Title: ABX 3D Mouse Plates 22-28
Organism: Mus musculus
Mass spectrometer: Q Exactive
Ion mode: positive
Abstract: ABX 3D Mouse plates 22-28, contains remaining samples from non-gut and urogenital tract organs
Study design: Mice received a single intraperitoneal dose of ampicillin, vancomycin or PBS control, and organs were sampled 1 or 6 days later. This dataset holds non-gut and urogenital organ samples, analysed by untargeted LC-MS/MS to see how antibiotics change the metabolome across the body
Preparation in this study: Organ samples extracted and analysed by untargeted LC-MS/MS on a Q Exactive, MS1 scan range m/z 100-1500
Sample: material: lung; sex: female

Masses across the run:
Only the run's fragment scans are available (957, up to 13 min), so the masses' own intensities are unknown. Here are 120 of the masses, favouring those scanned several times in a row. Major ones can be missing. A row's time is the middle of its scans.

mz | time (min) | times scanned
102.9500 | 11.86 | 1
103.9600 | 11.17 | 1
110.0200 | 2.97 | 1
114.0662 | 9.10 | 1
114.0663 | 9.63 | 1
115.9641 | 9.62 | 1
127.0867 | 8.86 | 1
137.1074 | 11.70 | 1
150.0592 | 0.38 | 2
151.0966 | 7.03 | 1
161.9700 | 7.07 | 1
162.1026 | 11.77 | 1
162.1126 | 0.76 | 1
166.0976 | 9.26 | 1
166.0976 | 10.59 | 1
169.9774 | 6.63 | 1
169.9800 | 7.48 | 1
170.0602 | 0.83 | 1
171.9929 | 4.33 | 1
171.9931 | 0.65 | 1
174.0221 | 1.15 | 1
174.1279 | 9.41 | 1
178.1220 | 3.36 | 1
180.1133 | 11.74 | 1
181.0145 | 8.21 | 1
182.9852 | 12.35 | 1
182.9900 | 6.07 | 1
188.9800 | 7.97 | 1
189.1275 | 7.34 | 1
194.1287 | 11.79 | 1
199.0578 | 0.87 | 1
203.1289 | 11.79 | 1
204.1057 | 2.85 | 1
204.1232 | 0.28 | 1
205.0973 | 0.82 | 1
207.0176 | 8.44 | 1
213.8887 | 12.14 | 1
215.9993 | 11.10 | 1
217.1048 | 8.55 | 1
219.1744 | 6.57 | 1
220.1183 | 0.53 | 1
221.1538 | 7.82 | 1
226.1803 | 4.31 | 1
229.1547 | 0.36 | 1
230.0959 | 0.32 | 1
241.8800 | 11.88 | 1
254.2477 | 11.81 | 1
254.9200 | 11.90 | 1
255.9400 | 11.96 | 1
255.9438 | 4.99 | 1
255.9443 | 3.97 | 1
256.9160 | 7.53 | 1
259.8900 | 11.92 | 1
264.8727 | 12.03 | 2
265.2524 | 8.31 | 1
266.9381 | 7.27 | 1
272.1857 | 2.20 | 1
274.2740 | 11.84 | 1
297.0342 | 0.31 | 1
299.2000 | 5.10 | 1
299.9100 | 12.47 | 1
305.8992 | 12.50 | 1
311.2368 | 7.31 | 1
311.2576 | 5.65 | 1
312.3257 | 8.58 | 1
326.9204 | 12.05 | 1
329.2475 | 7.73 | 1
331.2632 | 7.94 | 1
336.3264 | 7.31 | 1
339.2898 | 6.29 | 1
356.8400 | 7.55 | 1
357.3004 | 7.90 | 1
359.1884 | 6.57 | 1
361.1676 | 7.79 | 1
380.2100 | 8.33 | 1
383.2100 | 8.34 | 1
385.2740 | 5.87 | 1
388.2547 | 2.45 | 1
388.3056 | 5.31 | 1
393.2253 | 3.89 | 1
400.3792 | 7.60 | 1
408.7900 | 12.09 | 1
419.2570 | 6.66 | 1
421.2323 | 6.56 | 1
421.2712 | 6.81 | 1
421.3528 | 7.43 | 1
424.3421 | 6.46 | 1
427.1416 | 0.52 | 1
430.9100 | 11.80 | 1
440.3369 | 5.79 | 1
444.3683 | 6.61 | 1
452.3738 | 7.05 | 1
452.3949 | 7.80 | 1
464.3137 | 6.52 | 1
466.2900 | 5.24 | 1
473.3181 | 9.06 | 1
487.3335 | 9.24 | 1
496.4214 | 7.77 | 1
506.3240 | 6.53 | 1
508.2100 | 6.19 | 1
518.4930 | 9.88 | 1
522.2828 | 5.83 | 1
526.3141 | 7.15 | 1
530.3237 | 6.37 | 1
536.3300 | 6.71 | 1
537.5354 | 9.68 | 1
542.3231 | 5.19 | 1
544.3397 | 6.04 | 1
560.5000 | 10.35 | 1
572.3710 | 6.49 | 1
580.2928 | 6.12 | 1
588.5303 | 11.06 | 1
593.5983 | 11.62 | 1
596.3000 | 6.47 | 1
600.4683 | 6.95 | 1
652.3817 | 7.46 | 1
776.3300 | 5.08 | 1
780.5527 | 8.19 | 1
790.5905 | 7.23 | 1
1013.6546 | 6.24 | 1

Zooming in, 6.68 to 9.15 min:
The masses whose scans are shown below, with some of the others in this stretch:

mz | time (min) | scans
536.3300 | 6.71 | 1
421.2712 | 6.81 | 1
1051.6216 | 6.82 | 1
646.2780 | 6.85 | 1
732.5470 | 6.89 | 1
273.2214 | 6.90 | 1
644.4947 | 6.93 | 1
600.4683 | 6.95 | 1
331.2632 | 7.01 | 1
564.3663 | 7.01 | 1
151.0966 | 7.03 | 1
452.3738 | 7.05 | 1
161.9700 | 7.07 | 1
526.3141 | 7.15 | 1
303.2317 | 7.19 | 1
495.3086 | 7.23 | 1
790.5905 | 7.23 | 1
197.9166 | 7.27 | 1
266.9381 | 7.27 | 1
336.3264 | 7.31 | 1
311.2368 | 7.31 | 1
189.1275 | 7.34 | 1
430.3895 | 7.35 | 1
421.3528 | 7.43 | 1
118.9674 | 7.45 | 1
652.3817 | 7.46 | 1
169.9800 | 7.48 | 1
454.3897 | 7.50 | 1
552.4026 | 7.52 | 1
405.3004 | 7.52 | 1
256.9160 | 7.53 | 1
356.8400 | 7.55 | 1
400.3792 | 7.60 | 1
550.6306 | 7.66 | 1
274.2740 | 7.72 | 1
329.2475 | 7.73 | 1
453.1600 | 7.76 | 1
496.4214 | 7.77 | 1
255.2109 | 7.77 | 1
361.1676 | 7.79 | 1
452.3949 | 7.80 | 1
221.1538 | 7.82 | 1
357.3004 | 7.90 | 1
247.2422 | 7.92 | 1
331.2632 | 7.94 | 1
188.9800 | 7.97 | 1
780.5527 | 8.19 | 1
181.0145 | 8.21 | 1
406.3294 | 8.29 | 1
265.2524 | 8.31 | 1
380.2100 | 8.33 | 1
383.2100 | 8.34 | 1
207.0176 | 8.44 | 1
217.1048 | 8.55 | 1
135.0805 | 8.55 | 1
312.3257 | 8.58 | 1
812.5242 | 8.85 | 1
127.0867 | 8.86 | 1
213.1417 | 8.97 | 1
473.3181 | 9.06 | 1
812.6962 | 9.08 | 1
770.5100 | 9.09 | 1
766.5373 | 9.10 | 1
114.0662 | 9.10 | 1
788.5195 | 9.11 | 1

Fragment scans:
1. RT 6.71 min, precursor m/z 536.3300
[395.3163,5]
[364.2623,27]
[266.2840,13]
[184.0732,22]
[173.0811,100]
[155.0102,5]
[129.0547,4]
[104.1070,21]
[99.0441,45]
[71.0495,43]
Fragments with one fitting formula: 173.0811 C8H13O4+, 104.1070 C5H14NO+, 99.0441 C5H7O2+, 71.0495 C4H7O+.

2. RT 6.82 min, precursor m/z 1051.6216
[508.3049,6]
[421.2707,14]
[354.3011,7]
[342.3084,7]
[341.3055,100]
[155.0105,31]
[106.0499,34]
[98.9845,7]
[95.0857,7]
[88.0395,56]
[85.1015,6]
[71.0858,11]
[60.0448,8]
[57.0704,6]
Composition C48H97N2O18P2+; not identified further.
Assigned peaks:
m/z 57.0704 C4H9+
m/z 60.0448 C2H6NO+
m/z 71.0858 C5H11+
m/z 85.1015 C6H13+
m/z 88.0395 C3H6NO2+
m/z 95.0857 C7H11+
m/z 98.9845 H4O4P+
m/z 106.0499 C3H8NO3+
m/z 155.0105 C3H8O5P+
m/z 341.3055 C21H41O3+
m/z 354.3011 C21H40NO3+

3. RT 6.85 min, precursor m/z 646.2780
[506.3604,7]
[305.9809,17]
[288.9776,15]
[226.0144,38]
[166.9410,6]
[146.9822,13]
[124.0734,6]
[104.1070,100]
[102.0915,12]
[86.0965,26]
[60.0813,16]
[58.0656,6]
Fragments with one fitting formula: 104.1070 C5H14NO+, 102.0915 C5H12NO+, 86.0965 C5H12N+, 60.0813 C3H10N+, 58.0656 C3H8N+.

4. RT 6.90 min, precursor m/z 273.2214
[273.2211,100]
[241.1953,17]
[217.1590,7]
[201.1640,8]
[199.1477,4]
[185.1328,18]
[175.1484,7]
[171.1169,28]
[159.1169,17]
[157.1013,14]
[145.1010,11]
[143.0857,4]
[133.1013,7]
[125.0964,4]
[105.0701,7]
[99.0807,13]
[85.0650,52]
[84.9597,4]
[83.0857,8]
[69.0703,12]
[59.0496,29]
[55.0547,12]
Composition C19H29O+; not identified further.
Assigned peaks:
m/z 55.0547 C4H7+
m/z 59.0496 C3H7O+
m/z 69.0703 C5H9+
m/z 83.0857 C6H11+
m/z 85.0650 C5H9O+
m/z 99.0807 C6H11O+
m/z 105.0701 C8H9+
m/z 125.0964 C8H13O+
m/z 133.1013 C10H13+
m/z 143.0857 C11H11+
m/z 145.1010 C11H13+
m/z 157.1013 C12H13+
m/z 159.1169 C12H15+
m/z 171.1169 C13H15+
m/z 175.1484 C13H19+
m/z 185.1328 C14H17+
m/z 199.1477 C15H19+
m/z 201.1640 C15H21+
m/z 217.1590 C15H21O+
m/z 241.1953 C18H25+
m/z 273.2211 precursor

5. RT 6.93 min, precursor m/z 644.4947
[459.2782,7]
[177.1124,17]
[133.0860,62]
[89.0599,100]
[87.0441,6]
Level 3: related to the [M+NH4]+ ion of Polidocanol, CCCCCCCCCCCCOCCOCCOCCOCCOCCOCCOCCOCCOCCO, with +C2H4O (+44.0262 Da). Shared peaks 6, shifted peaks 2. Formula C32H66O11, [M+NH4]+. The link is tentative.
Assigned peaks:
m/z 87.0441 C4H7O2+
m/z 89.0599 C4H9O2+
m/z 133.0860 C6H13O3+
m/z 177.1124 C8H17O4+

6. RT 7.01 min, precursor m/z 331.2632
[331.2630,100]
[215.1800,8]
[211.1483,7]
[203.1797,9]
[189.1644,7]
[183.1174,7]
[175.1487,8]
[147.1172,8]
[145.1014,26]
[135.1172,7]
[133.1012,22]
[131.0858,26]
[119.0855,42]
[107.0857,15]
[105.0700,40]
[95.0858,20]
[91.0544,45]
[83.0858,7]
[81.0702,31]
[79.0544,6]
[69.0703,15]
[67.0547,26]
Composition C22H35O2+; not identified further.
Assigned peaks:
m/z 67.0547 C5H7+
m/z 69.0703 C5H9+
m/z 79.0544 C6H7+
m/z 81.0702 C6H9+
m/z 83.0858 C6H11+
m/z 91.0544 C7H7+
m/z 95.0858 C7H11+
m/z 105.0700 C8H9+
m/z 107.0857 C8H11+
m/z 119.0855 C9H11+
m/z 131.0858 C10H11+
m/z 133.1012 C10H13+
m/z 135.1172 C10H15+
m/z 145.1014 C11H13+
m/z 147.1172 C11H15+
m/z 175.1487 C13H19+
m/z 189.1644 C14H21+
m/z 203.1797 C15H23+
m/z 215.1800 C16H23+
m/z 331.2630 precursor

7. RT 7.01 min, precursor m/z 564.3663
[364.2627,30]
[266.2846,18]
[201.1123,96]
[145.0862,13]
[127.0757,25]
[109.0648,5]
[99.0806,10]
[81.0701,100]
[M+H]+ of PE 23:1, C28H54NO8P.
Assigned peaks:
m/z 81.0701 C6H9+
m/z 99.0806 C6H11O+
m/z 109.0648 C7H9O+
m/z 127.0757 C7H11O2+
m/z 145.0862 C7H13O3+
m/z 201.1123 C10H17O4+
m/z 266.2846 C18H36N+
m/z 364.2627 C18H39NO4P+

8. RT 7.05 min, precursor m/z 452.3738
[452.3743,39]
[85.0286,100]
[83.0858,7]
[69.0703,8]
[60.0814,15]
Composition C27H50NO4+; not identified further.
Assigned peaks:
m/z 60.0814 C3H10N+
m/z 69.0703 C5H9+
m/z 83.0858 C6H11+
m/z 85.0286 C4H5O2+
m/z 452.3743 precursor

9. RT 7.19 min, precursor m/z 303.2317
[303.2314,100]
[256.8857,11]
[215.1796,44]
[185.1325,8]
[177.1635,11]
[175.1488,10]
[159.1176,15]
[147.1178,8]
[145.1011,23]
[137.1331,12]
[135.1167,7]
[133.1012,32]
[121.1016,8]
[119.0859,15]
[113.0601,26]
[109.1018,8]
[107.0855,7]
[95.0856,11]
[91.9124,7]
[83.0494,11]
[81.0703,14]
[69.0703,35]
Composition C20H31O2+; not identified further.
Assigned peaks:
m/z 69.0703 C5H9+
m/z 81.0703 C6H9+
m/z 83.0494 C5H7O+
m/z 95.0856 C7H11+
m/z 107.0855 C8H11+
m/z 109.1018 C8H13+
m/z 113.0601 C6H9O2+
m/z 119.0859 C9H11+
m/z 121.1016 C9H13+
m/z 133.1012 C10H13+
m/z 135.1167 C10H15+
m/z 137.1331 C10H17+
m/z 145.1011 C11H13+
m/z 147.1178 C11H15+
m/z 159.1176 C12H15+
m/z 175.1488 C13H19+
m/z 177.1635 C13H21+
m/z 185.1325 C14H17+
m/z 215.1796 C16H23+
m/z 303.2314 precursor

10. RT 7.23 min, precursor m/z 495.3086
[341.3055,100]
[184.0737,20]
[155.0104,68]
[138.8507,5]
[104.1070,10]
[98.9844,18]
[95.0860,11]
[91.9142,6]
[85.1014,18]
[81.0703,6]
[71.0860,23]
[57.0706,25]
Composition C24H48O8P+; not identified further.
Assigned peaks:
m/z 57.0706 C4H9+
m/z 71.0860 C5H11+
m/z 81.0703 C6H9+
m/z 85.1014 C6H13+
m/z 95.0860 C7H11+
m/z 98.9844 H4O4P+
m/z 155.0104 C3H8O5P+
m/z 341.3055 C21H41O3+

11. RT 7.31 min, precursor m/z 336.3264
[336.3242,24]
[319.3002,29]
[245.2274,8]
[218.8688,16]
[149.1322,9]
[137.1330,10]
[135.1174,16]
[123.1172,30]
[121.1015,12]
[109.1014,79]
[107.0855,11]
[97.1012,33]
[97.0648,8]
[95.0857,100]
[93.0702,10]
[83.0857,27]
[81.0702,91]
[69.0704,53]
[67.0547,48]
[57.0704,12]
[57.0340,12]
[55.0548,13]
Composition C22H42NO+; not identified further.
Assigned peaks:
m/z 55.0548 C4H7+
m/z 57.0340 C3H5O+
m/z 57.0704 C4H9+
m/z 67.0547 C5H7+
m/z 69.0704 C5H9+
m/z 81.0702 C6H9+
m/z 83.0857 C6H11+
m/z 93.0702 C7H9+
m/z 95.0857 C7H11+
m/z 97.0648 C6H9O+
m/z 97.1012 C7H13+
m/z 107.0855 C8H11+
m/z 109.1014 C8H13+
m/z 121.1015 C9H13+
m/z 123.1172 C9H15+
m/z 135.1174 C10H15+
m/z 137.1330 C10H17+
m/z 149.1322 C11H17+
m/z 319.3002 C22H39O+
m/z 336.3242 precursor

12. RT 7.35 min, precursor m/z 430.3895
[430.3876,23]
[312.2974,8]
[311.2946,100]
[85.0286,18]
Best ion formula, uncertain: C25H52NO4+.
Assigned peaks:
m/z 85.0286 C4H5O2+
m/z 311.2946 C20H39O2+
m/z 430.3876 precursor

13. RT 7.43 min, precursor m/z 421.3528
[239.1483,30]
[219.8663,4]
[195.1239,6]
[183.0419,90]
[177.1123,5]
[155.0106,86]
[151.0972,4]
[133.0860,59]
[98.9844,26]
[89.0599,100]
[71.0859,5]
Ion C23H49O6+, likely [M+H]+ of C23H48O6; structure open. Some main peaks are unassigned, so the spectrum may be mixed.

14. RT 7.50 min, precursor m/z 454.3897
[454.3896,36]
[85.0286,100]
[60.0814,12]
Composition C27H52NO4+; not identified further. Class: Fatty Acyls.
Assigned peaks:
m/z 60.0814 C3H10N+
m/z 85.0286 C4H5O2+
m/z 454.3896 precursor

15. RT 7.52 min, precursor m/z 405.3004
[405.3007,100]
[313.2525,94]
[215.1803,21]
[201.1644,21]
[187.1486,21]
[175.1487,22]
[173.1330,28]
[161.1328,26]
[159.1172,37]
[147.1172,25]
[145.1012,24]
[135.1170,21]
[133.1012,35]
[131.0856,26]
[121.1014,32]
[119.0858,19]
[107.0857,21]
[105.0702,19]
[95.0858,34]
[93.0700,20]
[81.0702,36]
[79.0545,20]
Composition C25H41O4+; not identified further.
Assigned peaks:
m/z 79.0545 C6H7+
m/z 81.0702 C6H9+
m/z 93.0700 C7H9+
m/z 95.0858 C7H11+
m/z 105.0702 C8H9+
m/z 107.0857 C8H11+
m/z 119.0858 C9H11+
m/z 121.1014 C9H13+
m/z 131.0856 C10H11+
m/z 133.1012 C10H13+
m/z 135.1170 C10H15+
m/z 145.1012 C11H13+
m/z 147.1172 C11H15+
m/z 159.1172 C12H15+
m/z 161.1328 C12H17+
m/z 173.1330 C13H17+
m/z 175.1487 C13H19+
m/z 187.1486 C14H19+
m/z 201.1644 C15H21+
m/z 215.1803 C16H23+
m/z 313.2525 C22H33O+
m/z 405.3007 precursor

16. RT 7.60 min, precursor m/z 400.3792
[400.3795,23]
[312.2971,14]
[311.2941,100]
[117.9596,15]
Composition C24H50NO3+; not identified further.
Structure candidates for C24H50NO3 [M]+, most likely first:
2-hydroxyethyl-dimethyl-(2-octadecanoyloxyethyl)azanium, CCCCCCCCCCCCCCCCCC(=O)OCC[N+](C)(C)CCO: 40%
something else: 60%
Assigned peaks:
m/z 311.2941 C20H39O2+
m/z 400.3795 precursor

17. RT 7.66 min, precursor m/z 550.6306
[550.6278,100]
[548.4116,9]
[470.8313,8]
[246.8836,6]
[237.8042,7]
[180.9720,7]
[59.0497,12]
Reads as inorganic or metal-containing ion.

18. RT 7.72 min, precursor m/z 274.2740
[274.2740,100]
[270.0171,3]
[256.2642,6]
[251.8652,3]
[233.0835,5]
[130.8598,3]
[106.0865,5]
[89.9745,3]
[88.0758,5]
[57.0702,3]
Tentatively Lauryldiethanolamine, CCCCCCCCCCCCN(CCO)CCO or a related isomer (C16H35NO2, [M+H]+).
Assigned peaks:
m/z 57.0702 C4H9+
m/z 88.0758 C4H10NO+
m/z 106.0865 C4H12NO2+
m/z 256.2642 C16H34NO+
m/z 274.2740 precursor

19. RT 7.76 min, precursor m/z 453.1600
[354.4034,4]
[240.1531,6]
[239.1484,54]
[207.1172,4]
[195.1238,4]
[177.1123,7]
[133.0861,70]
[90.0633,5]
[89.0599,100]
Precursor ion composition C18H29O13+; no structure assigned.
Assigned peaks:
m/z 89.0599 C4H9O2+
m/z 133.0861 C6H13O3+
m/z 177.1123 C8H17O4+
m/z 195.1238 C8H19O5+
m/z 207.1172 C16H15+
m/z 239.1484 C10H23O6+

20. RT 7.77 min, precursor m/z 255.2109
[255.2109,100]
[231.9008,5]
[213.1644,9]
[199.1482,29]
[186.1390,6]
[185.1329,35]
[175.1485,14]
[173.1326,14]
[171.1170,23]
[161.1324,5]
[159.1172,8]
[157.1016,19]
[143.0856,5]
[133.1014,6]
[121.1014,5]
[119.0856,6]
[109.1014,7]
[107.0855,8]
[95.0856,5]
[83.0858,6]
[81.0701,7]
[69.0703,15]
Composition C19H27+; not identified further.
Assigned peaks:
m/z 69.0703 C5H9+
m/z 81.0701 C6H9+
m/z 83.0858 C6H11+
m/z 95.0856 C7H11+
m/z 107.0855 C8H11+
m/z 109.1014 C8H13+
m/z 119.0856 C9H11+
m/z 121.1014 C9H13+
m/z 133.1014 C10H13+
m/z 143.0856 C11H11+
m/z 157.1016 C12H13+
m/z 159.1172 C12H15+
m/z 161.1324 C12H17+
m/z 171.1170 C13H15+
m/z 173.1326 C13H17+
m/z 175.1485 C13H19+
m/z 185.1329 C14H17+
m/z 199.1482 C15H19+
m/z 213.1644 C16H21+
m/z 255.2109 precursor

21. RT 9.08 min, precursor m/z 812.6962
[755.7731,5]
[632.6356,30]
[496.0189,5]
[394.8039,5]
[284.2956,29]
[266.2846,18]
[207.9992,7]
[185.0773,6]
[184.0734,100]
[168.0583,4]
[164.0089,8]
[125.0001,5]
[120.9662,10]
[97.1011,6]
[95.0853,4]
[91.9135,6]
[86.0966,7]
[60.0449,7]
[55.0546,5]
Fragments with one fitting formula: 97.1011 C7H13+, 86.0966 C5H12N+, 60.0449 C2H6NO+.

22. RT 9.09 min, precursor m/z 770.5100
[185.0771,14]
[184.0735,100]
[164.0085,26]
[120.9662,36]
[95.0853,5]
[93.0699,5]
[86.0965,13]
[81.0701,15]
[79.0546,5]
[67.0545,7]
Best ion formula, uncertain: C43H74NNaO7P+. This ion alone may not settle the call.
Assigned peaks:
m/z 67.0545 C5H7+
m/z 79.0546 C6H7+
m/z 81.0701 C6H9+
m/z 86.0965 C5H12N+
m/z 93.0699 C7H9+
m/z 95.0853 C7H11+
m/z 164.0085 C2H8NNaO4P+

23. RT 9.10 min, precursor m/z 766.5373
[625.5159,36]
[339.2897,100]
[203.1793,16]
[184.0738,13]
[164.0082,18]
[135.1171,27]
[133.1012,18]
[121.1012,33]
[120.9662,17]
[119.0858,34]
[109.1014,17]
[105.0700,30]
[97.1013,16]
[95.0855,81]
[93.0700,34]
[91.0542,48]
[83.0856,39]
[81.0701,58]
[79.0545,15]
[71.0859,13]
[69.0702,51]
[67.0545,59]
Composition C43H77NO8P+; not identified further.
Assigned peaks:
m/z 67.0545 C5H7+
m/z 69.0702 C5H9+
m/z 71.0859 C5H11+
m/z 79.0545 C6H7+
m/z 81.0701 C6H9+
m/z 83.0856 C6H11+
m/z 91.0542 C7H7+
m/z 93.0700 C7H9+
m/z 95.0855 C7H11+
m/z 97.1013 C7H13+
m/z 105.0700 C8H9+
m/z 109.1014 C8H13+
m/z 119.0858 C9H11+
m/z 121.1012 C9H13+
m/z 133.1012 C10H13+
m/z 135.1171 C10H15+
m/z 184.0738 C5H15NO4P+
m/z 203.1793 C15H23+
m/z 339.2897 C21H39O3+

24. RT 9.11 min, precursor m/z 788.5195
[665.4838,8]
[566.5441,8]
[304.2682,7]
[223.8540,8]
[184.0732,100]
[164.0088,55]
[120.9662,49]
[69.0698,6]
Composition C43H76NNaO8P+; not identified further.
Assigned peaks:
m/z 69.0698 C5H9+
m/z 164.0088 C2H8NNaO4P+

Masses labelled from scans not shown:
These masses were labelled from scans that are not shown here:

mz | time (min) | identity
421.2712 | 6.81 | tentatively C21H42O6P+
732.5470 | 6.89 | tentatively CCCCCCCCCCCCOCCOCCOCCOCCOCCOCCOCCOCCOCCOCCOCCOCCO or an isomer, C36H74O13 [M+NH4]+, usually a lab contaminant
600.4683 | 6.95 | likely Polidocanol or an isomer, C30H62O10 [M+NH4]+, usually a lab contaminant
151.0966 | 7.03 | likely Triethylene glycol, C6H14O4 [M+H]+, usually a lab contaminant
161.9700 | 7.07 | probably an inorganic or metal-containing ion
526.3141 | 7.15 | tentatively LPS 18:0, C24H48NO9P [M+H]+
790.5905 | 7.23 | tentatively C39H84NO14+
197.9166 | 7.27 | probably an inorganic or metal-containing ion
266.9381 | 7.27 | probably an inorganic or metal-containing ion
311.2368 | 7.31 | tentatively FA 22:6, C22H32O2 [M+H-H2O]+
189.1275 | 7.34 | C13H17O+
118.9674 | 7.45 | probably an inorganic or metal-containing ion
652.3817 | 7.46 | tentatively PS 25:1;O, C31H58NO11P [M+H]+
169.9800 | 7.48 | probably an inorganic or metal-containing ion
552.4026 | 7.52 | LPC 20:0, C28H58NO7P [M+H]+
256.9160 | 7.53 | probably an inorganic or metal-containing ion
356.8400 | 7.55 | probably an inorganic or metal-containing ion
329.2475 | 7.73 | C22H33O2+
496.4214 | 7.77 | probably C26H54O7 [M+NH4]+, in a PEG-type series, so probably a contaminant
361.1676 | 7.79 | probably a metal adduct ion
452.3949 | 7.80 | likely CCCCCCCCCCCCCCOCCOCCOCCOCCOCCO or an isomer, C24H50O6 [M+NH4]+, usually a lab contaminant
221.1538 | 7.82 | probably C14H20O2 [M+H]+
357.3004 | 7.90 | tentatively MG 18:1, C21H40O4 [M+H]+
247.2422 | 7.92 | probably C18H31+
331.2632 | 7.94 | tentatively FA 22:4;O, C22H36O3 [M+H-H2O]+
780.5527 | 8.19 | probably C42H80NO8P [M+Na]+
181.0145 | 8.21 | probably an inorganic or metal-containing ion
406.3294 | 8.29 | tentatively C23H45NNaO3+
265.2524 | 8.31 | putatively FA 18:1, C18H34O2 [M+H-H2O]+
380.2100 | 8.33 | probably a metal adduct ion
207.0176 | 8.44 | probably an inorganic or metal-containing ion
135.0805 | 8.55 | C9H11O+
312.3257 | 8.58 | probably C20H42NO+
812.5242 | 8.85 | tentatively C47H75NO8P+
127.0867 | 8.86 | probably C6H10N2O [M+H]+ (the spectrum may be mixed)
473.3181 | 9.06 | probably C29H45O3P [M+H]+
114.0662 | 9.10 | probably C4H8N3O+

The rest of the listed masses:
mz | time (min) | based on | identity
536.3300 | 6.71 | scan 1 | unknown
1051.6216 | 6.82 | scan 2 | C48H97N2O18P2+
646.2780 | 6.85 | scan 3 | unknown
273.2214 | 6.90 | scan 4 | C19H29O+
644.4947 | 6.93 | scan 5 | probably C32H66O11 [M+NH4]+, in a PEG-type series, so probably a contaminant
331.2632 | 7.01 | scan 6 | C22H35O2+
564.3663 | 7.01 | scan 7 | PE 23:1, C28H54NO8P [M+H]+
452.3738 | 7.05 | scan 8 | C27H50NO4+
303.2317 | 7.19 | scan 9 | C20H31O2+
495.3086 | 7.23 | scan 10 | C24H48O8P+
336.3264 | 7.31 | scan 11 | C22H42NO+
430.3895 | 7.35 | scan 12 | tentatively C25H52NO4+
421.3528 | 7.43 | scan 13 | probably C23H48O6 [M+H]+ (the spectrum may be mixed)
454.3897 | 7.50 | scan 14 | C27H52NO4+
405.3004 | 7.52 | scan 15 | C25H41O4+
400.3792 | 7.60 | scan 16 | C24H50NO3+
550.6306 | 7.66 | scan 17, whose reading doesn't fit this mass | unknown
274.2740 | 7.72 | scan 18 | tentatively Lauryldiethanolamine or an isomer, C16H35NO2 [M+H]+, usually a lab contaminant
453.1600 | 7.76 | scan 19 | C18H29O13+
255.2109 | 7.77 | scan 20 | C19H27+
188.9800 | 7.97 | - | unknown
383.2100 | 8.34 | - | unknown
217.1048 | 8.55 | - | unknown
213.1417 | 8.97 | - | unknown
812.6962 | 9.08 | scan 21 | unknown
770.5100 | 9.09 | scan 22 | tentatively C43H74NNaO7P+
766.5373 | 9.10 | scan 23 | C43H77NO8P+
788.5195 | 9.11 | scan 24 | C43H76NNaO8P+